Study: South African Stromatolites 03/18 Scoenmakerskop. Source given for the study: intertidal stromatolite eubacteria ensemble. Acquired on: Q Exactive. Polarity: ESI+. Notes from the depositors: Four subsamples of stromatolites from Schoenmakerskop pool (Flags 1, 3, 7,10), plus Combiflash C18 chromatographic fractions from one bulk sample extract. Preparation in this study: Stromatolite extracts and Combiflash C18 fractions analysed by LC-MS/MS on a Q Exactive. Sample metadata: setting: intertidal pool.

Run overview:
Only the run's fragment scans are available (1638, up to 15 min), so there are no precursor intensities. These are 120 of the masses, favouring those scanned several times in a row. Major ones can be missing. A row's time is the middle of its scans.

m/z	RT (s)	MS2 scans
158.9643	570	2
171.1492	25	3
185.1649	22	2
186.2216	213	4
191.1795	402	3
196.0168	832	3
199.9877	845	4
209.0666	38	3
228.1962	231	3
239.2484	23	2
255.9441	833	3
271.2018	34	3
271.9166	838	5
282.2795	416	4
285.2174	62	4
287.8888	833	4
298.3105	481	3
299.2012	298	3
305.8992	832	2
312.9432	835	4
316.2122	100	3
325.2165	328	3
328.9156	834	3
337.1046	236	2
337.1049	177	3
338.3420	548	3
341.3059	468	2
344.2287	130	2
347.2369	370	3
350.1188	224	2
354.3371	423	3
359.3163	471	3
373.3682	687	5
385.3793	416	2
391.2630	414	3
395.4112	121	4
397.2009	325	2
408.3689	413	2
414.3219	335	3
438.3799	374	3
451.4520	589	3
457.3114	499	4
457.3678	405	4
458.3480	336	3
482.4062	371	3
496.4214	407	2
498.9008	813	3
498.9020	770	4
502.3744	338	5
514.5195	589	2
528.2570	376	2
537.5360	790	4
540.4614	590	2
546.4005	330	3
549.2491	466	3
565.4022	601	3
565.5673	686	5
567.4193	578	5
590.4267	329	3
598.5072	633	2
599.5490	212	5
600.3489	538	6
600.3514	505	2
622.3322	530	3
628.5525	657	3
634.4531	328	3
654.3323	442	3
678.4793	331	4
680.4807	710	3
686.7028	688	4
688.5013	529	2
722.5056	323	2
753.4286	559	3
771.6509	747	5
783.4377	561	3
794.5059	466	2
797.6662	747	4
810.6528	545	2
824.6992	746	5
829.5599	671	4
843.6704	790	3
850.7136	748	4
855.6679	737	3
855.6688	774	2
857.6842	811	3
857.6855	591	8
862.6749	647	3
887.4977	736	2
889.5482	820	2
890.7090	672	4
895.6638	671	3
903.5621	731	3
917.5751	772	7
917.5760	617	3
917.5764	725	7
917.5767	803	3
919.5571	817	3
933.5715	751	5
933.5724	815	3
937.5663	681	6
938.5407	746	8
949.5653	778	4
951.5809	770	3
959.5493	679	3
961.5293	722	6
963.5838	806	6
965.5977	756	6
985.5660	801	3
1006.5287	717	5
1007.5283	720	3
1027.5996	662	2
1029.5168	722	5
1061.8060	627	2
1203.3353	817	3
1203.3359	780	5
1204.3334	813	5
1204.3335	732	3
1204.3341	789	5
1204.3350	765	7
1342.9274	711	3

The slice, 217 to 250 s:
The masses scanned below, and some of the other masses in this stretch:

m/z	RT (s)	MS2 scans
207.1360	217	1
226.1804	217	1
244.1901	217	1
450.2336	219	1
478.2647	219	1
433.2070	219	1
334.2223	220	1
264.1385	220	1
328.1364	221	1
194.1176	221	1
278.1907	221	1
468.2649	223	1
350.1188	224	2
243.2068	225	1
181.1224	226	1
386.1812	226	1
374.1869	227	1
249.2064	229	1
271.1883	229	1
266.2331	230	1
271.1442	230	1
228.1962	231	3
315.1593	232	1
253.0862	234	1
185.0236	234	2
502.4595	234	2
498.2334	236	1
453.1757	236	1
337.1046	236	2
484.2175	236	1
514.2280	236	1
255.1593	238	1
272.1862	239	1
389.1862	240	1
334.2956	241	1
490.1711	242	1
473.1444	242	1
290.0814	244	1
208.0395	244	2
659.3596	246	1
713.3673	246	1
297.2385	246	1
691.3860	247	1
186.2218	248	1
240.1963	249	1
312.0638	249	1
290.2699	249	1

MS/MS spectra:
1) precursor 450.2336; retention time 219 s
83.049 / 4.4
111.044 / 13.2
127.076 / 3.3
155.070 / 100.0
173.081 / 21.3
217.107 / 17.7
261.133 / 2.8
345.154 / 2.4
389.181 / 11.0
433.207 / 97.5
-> [M+NH4]+ of C20H32O10, probably 1,4,7,14,17,20-hexaoxacyclohexacosane-8,13,21,26-tetrone, O=C1CCCCC(=O)OCCOCCOC(=O)CCCCC(=O)OCCOCCO1. Likely class: Carboxylic acids and derivatives.
Structure candidates for C20H32O10 [M+NH4]+, most likely first: 73% 1,4,7,14,17,20-hexaoxacyclohexacosane-8,13,21,26-tetrone, O=C1CCCCC(=O)OCCOCCOC(=O)CCCCC(=O)OCCOCCO1; 27% other
Annotated peaks: 83.049 C5H7O+; 111.044 C6H7O2+; 155.070 C8H11O3+; 173.081 C8H13O4+; 217.107 C10H17O5+; 389.181 C18H29O9+; 433.207 C20H33O10+

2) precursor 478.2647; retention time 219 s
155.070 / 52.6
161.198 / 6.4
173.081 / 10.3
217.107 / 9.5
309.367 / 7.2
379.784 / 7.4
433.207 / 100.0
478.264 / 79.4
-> Losses from the precursor: C2H7N to 433.207. Tentative formulas, best first: C22H40NO10+ 0.74. Under C22H40NO10+: assigned ions: 433.207 C20H33O10+, 217.107 C10H17O5+, 173.081 C8H13O4+, 155.070 C8H11O3+. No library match.

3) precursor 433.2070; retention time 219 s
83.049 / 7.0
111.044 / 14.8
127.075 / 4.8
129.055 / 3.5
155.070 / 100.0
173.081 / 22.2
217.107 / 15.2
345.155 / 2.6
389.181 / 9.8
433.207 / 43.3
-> Appears at about the same time as scan 1, and the two masses fit one molecule, C20H32O10, as [M+NH4]+ there and [M+H]+ here. That would make the ion C20H33O10+.
Annotated peaks: 83.049 C5H7O+; 111.044 C6H7O2+; 127.075 C7H11O2+; 155.070 C8H11O3+; 173.081 C8H13O4+; 217.107 C10H17O5+; 389.181 C18H29O9+; 433.207 C20H33O10+ precursor

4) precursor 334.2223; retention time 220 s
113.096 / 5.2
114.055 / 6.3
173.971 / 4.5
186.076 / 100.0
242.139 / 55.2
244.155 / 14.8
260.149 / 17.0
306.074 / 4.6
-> Low-mass fragments fit 114.055 C5H8NO2+, 113.096 C7H13O+. Formula: undetermined. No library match.

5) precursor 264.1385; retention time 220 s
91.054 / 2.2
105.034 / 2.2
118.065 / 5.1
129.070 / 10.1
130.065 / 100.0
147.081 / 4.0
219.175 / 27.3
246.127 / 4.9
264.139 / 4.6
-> Ion formula probably C18H18NO+.
Annotated peaks: 118.065 C8H8N+; 129.070 C10H9+; 130.065 C9H8N+; 246.127 C18H16N+; 264.139 C18H18NO+ precursor

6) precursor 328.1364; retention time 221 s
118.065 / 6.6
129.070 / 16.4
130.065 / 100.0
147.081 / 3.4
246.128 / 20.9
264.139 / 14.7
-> Tentative formulas, best first: C19H22NO2S+ 0.87. If right, neutral C19H21NO2S, [M+H]+. Under C19H22NO2S+: fragment formulas: 264.139 C18H18NO+, 246.128 C18H16N+, 130.065 C9H8N+, 129.070 C10H9+, 118.065 C8H8N+. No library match.

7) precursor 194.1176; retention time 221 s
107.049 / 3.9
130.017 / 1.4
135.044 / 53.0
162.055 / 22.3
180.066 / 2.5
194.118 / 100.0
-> Composition C11H16NO2+; not identified further.
Annotated peaks: 107.049 C7H7O+; 135.044 C8H7O2+; 194.118 C11H16NO2+ precursor

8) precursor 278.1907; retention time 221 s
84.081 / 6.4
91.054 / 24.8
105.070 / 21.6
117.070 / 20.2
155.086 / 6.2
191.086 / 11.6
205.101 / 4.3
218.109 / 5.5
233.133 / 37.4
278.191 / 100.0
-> C20H23N, seen as [M+H]+. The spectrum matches Amitriptyline, CN(C)CCC=C1c2ccccc2CCc2ccccc21 (MSI level 2).
Annotated peaks: 84.081 C5H10N+; 91.054 C7H7+ benzyl/tropylium; 105.070 C8H9+; 117.070 C9H9+; 155.086 C12H11+; 191.086 C15H11+; 205.101 C16H13+; 218.109 C17H14+•; 233.133 C18H17+; 278.191 C20H24N+ precursor

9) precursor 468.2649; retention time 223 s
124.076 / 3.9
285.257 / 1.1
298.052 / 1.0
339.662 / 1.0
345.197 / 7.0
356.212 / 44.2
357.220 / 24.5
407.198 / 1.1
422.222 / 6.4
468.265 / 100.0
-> Losses from the precursor: C2H6O to 422.222. Tentative formulas, best first: C30H34N3O2+ 0.72. If right, neutral C30H33N3O2, [M+H]+. Under C30H34N3O2+: peaks explained: 422.222 C28H28N3O+, 356.212 C24H26N3+, 345.197 C23H25N2O+, 124.076 C7H10NO+. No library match.

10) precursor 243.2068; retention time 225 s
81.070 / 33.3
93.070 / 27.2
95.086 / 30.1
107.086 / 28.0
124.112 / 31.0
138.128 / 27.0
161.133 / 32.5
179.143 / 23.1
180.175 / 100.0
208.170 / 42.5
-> Composition C13H27N2O2+; not identified further. Another ion of the same compound would help confirm this.
Annotated peaks: 81.070 C6H9+; 93.070 C7H9+; 95.086 C7H11+; 107.086 C8H11+; 124.112 C8H14N+; 138.128 C9H16N+; 161.133 C12H17+; 179.143 C12H19O+; 180.175 C12H22N+; 208.170 C13H22NO+

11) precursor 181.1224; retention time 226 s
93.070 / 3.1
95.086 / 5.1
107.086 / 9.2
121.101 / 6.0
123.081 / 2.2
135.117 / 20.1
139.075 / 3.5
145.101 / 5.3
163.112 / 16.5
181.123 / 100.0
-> [M+H]+ of Dihydroactinidiolide (C11H16O2); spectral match. CC1(C)CCCC2(C)OC(=O)C=C12.
Annotated peaks: 93.070 C7H9+; 95.086 C7H11+; 107.086 C8H11+; 121.101 C9H13+; 123.081 C8H11O+; 135.117 C10H15+; 139.075 C8H11O2+; 145.101 C11H13+; 163.112 C11H15O+; 181.123 C11H17O2+ precursor

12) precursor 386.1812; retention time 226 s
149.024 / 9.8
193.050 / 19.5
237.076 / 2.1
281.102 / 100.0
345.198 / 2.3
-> Ion formula probably C18H28NO8+.
Structure candidates for C18H24O8 [M+NH4]+, most likely first: 12% O=C1OCCOCCOCCOCCOCCOC(=O)c2cccc1c2; 88% other
Annotated peaks: 149.024 C8H5O3+; 193.050 C10H9O4+; 281.102 C14H17O6+

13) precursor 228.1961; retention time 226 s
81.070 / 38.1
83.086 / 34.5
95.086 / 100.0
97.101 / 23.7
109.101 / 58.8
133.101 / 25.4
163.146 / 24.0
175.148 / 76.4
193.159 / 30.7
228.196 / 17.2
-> Composition C13H26NO2+; not identified further.
Annotated peaks: 81.070 C6H9+; 83.086 C6H11+; 95.086 C7H11+; 97.101 C7H13+; 109.101 C8H13+; 133.101 C10H13+; 175.148 C13H19+; 193.159 C13H21O+; 228.196 C13H26NO2+ precursor

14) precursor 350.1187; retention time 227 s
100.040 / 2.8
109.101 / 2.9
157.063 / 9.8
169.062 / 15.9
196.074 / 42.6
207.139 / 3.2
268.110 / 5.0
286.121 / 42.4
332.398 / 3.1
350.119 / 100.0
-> Low-mass fragments fit 109.101 C8H13+. Tentative formulas, best first: C19H21NNaO2S+ 0.09. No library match.

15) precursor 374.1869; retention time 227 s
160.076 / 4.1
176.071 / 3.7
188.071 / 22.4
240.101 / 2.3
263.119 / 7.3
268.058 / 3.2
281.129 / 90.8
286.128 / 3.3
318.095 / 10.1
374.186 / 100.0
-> C23H24N3O2+; most likely C23H23N3O2 as [M+H]+. No structure assigned.
Structure candidates for C23H23N3O2 [M+H]+, most likely first: 7% CC1=C(C(=O)Nc2ccccc2)C(c2cccc(N)c2)C2=C(CCCC2=O)N1 (in silico); 3% CC1=C(C(=O)Nc2ccccc2)C(c2ccc(N)cc2)C2=C(CCCC2=O)N1 (in silico); 90% other
Annotated peaks: 160.076 C10H10NO+; 176.071 C10H10NO2+; 188.071 C11H10NO2+; 263.119 C17H15N2O+; 281.129 C17H17N2O2+; 374.186 C23H24N3O2+ precursor

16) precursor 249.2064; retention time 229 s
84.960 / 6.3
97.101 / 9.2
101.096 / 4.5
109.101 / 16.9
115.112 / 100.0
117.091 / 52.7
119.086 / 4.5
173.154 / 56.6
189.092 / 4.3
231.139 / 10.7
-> C13H29O4+; most likely C13H28O4 as [M+H]+. No structure assigned.
Annotated peaks: 97.101 C7H13+; 101.096 C6H13O+; 109.101 C8H13+; 115.112 C7H15O+; 117.091 C6H13O2+; 119.086 C9H11+; 173.154 C10H21O2+

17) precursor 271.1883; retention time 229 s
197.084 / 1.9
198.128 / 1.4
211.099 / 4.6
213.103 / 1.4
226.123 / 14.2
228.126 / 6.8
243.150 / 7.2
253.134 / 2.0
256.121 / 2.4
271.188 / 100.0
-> Elutes with scan 16, and the two masses fit one molecule, C13H28O4, as [M+H]+ there and [M+Na]+ here. So this ion is probably C13H28NaO4+.

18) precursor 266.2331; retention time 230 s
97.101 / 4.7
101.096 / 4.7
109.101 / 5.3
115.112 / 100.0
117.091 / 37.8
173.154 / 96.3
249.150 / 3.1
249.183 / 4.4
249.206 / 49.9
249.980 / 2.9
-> Appears at about the same time as scan 16, and together they fit one molecule, C13H28O4, as [M+H]+ there and [M+NH4]+ here. [M+NH4]+ of C13H28O4; best candidate, uncertain: Tri(propylene glycol) butyl ether, CCCCOCC(C)OCC(C)OCC(C)O.
Structure candidates for C13H28O4 [M+NH4]+, most likely first: 58% Tri(propylene glycol) butyl ether, CCCCOCC(C)OCC(C)OCC(C)O; 8% 3-[3-(3-butoxypropoxy)propoxy]propan-1-ol, CCCCOCCCOCCCOCCCO; 34% other
Annotated peaks: 97.101 C7H13+; 101.096 C6H13O+; 109.101 C8H13+; 115.112 C7H15O+; 117.091 C6H13O2+; 173.154 C10H21O2+; 249.206 C13H29O4+

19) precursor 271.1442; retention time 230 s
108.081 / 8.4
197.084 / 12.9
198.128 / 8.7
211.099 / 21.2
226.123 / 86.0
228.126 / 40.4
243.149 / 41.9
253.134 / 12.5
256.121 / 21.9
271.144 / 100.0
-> C16H19N2O2+; most likely C16H18N2O2 as [M+H]+. No structure assigned.
Annotated peaks: 108.081 C7H10N+; 197.084 C13H11NO+•; 198.128 C14H16N+; 211.099 C14H13NO+•; 226.123 C15H16NO+; 228.126 C14H16N2O+•; 243.149 C15H19N2O+; 253.134 C16H17N2O+; 256.121 C15H16N2O2+•; 271.144 C16H19N2O2+ precursor

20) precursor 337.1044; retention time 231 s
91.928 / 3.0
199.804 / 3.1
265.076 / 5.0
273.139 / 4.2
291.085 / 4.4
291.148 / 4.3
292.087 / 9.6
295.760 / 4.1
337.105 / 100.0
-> Composition C18H18NaO5+; not identified further. Another ion of the same compound would help confirm this.

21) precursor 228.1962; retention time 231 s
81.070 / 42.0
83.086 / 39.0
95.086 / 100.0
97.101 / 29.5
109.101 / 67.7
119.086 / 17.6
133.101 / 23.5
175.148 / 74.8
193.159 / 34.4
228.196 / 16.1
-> Composition C13H26NO2+; not identified further. Likely class: Fatty Acyls.
Annotated peaks: 81.070 C6H9+; 83.086 C6H11+; 95.086 C7H11+; 97.101 C7H13+; 109.101 C8H13+; 119.086 C9H11+; 133.101 C10H13+; 175.148 C13H19+; 193.159 C13H21O+; 228.196 C13H26NO2+ precursor

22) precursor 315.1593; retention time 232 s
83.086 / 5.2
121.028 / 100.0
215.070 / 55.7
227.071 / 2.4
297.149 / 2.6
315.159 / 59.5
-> C19H23O4+; most likely C19H22O4 as [M+H]+. No structure assigned.
Annotated peaks: 83.086 C6H11+; 121.028 C7H5O2+; 215.070 C13H11O3+; 315.159 C19H23O4+ precursor

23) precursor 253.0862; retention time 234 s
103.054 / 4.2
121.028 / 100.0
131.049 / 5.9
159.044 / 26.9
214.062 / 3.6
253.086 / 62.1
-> Composition C16H13O3+; not identified further.
Annotated peaks: 103.054 C8H7+; 121.028 C7H5O2+; 131.049 C9H7O+; 159.044 C10H7O2+; 253.086 C16H13O3+ precursor

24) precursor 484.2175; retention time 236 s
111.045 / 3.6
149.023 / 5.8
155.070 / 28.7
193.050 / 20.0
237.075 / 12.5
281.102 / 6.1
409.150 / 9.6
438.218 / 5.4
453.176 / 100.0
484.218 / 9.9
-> Losses from the precursor: CH5N to 453.176. Tentative formulas, best first: C23H34NO10+ 0.74. Under C23H34NO10+: fragments: 453.176 C22H29O10+, 409.150 C20H25O9+, 281.102 C14H17O6+, 237.075 C12H13O5+, 193.050 C10H9O4+, 155.070 C8H11O3+, 149.023 C8H5O3+. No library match.

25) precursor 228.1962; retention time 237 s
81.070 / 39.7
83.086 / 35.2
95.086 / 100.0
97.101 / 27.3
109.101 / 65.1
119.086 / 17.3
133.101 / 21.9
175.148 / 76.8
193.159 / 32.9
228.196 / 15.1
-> Composition C13H26NO2+; not identified further.
Annotated peaks: 81.070 C6H9+; 83.086 C6H11+; 95.086 C7H11+; 97.101 C7H13+; 109.101 C8H13+; 119.086 C9H11+; 133.101 C10H13+; 175.148 C13H19+; 193.159 C13H21O+; 228.196 C13H26NO2+ precursor

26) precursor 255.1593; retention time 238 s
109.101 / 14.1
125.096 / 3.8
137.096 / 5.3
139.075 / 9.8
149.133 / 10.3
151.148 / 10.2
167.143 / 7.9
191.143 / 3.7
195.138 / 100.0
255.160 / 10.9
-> Composition C14H23O4+; not identified further.
Annotated peaks: 109.101 C8H13+; 137.096 C9H13O+; 139.075 C8H11O2+; 149.133 C11H17+; 151.148 C11H19+; 167.143 C11H19O+; 195.138 C12H19O2+; 255.160 C14H23O4+ precursor

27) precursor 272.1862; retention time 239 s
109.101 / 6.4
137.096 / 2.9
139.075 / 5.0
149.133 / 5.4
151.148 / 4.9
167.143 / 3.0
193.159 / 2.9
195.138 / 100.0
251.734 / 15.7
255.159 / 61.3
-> Composition C14H26NO4+; not identified further.
Annotated peaks: 109.101 C8H13+; 139.075 C8H11O2+; 149.133 C11H17+; 151.148 C11H19+; 195.138 C12H19O2+; 255.159 C14H23O4+

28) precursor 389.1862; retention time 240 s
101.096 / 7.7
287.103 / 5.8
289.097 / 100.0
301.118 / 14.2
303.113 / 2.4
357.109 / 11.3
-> Ion formula probably C24H25N2O3+.
Annotated peaks: 101.096 C6H13O+; 289.097 C18H13N2O2+

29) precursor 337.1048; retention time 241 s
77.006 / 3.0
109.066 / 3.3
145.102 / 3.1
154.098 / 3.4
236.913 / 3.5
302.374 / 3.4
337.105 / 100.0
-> Composition C18H18NaO5+; not identified further. Another ion of the same compound would help confirm this.

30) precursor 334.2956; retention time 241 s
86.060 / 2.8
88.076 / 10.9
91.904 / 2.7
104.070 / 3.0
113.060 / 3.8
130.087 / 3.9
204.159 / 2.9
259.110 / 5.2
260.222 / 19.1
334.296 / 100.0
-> C18H40NO4+; most likely C18H39NO4 as [M+H]+. No structure assigned.
Annotated peaks: 86.060 C4H8NO+; 88.076 C4H10NO+; 104.070 C4H10NO2+; 113.060 C6H9O2+; 130.087 C6H12NO2+; 204.159 C10H22NO3+; 260.222 C14H30NO3+; 334.296 C18H40NO4+ precursor

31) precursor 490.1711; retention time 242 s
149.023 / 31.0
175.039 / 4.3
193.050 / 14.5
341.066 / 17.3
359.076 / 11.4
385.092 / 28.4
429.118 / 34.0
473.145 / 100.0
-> C24H28NO10+; most likely C24H24O10 as [M+NH4]+. No structure assigned.
Structure candidates for C24H24O10 [M+NH4]+, most likely first: 22% O=C1OCCOCCOC(=O)c2ccc(cc2)C(=O)OCCOCCOC(=O)c2ccc1cc2; 13% O=C1OCCOCCOC(=O)c2cccc(c2)C(=O)OCCOCCOC(=O)c2cccc1c2; 5% O=C1OCCOCCOC(=O)c2ccccc2C(=O)OCCOCCOC(=O)c2ccccc21; 60% other
Annotated peaks: 149.023 C8H5O3+; 175.039 C10H7O3+; 193.050 C10H9O4+; 341.066 C18H13O7+; 359.076 C18H15O8+; 385.092 C20H17O8+; 429.118 C22H21O9+; 473.145 C24H25O10+

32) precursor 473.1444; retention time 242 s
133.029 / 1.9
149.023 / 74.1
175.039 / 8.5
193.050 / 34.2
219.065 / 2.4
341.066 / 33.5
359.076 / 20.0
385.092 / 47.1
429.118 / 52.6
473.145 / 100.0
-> Elutes with scan 31, and together they fit one molecule, C24H24O10, as [M+NH4]+ there and [M+H]+ here. The ion is then C24H25O10+.
Annotated peaks: 149.023 C8H5O3+; 175.039 C10H7O3+; 193.050 C10H9O4+; 341.066 C18H13O7+; 359.076 C18H15O8+; 385.092 C20H17O8+; 429.118 C22H21O9+; 473.145 C24H25O10+ precursor

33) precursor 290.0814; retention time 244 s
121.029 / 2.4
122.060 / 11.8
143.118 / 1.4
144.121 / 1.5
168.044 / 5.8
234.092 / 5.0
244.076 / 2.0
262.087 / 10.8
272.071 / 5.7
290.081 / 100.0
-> C18H12NO3+; most likely C18H11NO3 as [M+H]+. No structure assigned.
Annotated peaks: 121.029 C7H5O2+; 168.044 C11H6NO+; 234.092 C16H12NO+; 244.076 C17H10NO+; 262.087 C17H12NO2+; 272.071 C18H10NO2+; 290.081 C18H12NO3+ precursor

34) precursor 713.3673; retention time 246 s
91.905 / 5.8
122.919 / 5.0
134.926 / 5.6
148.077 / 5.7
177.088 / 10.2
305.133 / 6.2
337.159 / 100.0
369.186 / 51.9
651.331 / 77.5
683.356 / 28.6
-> Losses from the precursor: CH2O to 683.356. Tentative formulas, best first: C41H54NaO9+ 0.41. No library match.

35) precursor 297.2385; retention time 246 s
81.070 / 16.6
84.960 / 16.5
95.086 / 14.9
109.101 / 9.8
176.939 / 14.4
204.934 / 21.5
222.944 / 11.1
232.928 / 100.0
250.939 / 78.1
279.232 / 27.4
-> Low-mass fragments fit 95.086 C7H11+, 81.070 C6H9+. Formula: undetermined. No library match.

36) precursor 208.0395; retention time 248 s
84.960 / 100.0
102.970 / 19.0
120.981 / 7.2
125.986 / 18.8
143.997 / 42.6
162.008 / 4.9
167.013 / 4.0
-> Probably not a sample metabolite as such: calcium adduct ion, CaC7H10N3O2+.

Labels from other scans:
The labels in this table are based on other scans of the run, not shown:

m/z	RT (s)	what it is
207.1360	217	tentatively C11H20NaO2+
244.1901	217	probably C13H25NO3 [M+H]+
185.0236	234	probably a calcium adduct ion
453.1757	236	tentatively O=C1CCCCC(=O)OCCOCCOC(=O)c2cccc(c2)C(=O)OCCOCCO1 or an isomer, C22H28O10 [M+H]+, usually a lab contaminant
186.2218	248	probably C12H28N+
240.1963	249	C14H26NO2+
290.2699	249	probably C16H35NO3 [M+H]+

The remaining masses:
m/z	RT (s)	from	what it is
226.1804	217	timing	probably [M+H-H2O]+ of the molecule that gives 244.1901 (C13H25NO3)
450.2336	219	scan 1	likely 1,4,7,14,17,20-hexaoxacyclohexacosane-8,13,21,26-tetrone, C20H32O10 [M+NH4]+, usually a lab contaminant
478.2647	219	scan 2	unknown
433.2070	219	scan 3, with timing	probably [M+H]+ of the molecule that gives 450.2336 (C20H32O10), usually a lab contaminant
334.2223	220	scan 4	unknown
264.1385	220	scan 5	tentatively C18H18NO+
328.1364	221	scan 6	unknown
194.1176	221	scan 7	C11H16NO2+
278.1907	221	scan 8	putatively Amitriptyline, C20H23N [M+H]+
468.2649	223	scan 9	unknown
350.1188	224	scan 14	unknown
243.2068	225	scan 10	probably C13H27N2O2+
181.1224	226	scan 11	putatively Dihydroactinidiolide, C11H16O2 [M+H]+
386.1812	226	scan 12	tentatively C18H28NO8+
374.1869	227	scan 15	probably C23H23N3O2 [M+H]+
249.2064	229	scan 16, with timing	probably [M+H]+ of the molecule that gives 266.2331 (tentatively Tri(propylene glycol) butyl ether), usually a lab contaminant
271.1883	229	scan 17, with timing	probably [M+Na]+ of the molecule that gives 266.2331 (tentatively Tri(propylene glycol) butyl ether), usually a lab contaminant
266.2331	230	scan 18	tentatively Tri(propylene glycol) butyl ether, C13H28O4 [M+NH4]+, usually a lab contaminant
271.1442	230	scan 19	probably C16H18N2O2 [M+H]+
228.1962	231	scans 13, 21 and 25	C13H26NO2+
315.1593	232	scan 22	probably C19H22O4 [M+H]+
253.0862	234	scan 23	C16H13O3+
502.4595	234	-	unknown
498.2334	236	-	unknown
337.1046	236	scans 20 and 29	probably C18H18NaO5+
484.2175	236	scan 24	unknown
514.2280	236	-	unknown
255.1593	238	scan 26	C14H23O4+
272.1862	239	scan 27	C14H26NO4+
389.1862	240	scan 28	tentatively C24H25N2O3+
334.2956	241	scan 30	probably C18H39NO4 [M+H]+
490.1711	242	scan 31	probably C24H24O10 [M+NH4]+
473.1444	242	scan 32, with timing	probably [M+H]+ of the molecule that gives 490.1711 (C24H24O10)
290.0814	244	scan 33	probably C18H11NO3 [M+H]+
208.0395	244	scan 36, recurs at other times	probably a calcium adduct ion (perhaps background, or a peak's tail)
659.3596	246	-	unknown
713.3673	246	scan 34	unknown
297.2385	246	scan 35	unknown
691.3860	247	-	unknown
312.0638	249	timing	probably [M+Na]+ of the molecule that gives 290.0814 (C18H11NO3)

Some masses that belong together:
- At 217 s, 2 masses probably come from one molecule, C13H25NO3: 244.1901 [M+H]+ and 226.1804 [M+H-H2O]+.
- At 219 s, 2 masses probably come from one molecule, likely 1,4,7,14,17,20-hexaoxacyclohexacosane-8,13,21,26-tetrone (C20H32O10), usually a lab contaminant: 450.2336 [M+NH4]+ and 433.2070 [M+H]+.
- At 230 s, 3 masses probably come from one molecule, tentatively Tri(propylene glycol) butyl ether (C13H28O4), usually a lab contaminant: 266.2331 [M+NH4]+, 249.2064 [M+H]+ and 271.1883 [M+Na]+.
- At 242 s, 2 masses probably come from one molecule, C24H24O10: 490.1711 [M+NH4]+ and 473.1444 [M+H]+.
- At 244 s, 2 masses probably come from one molecule, C18H11NO3: 290.0814 [M+H]+ and 312.0638 [M+Na]+.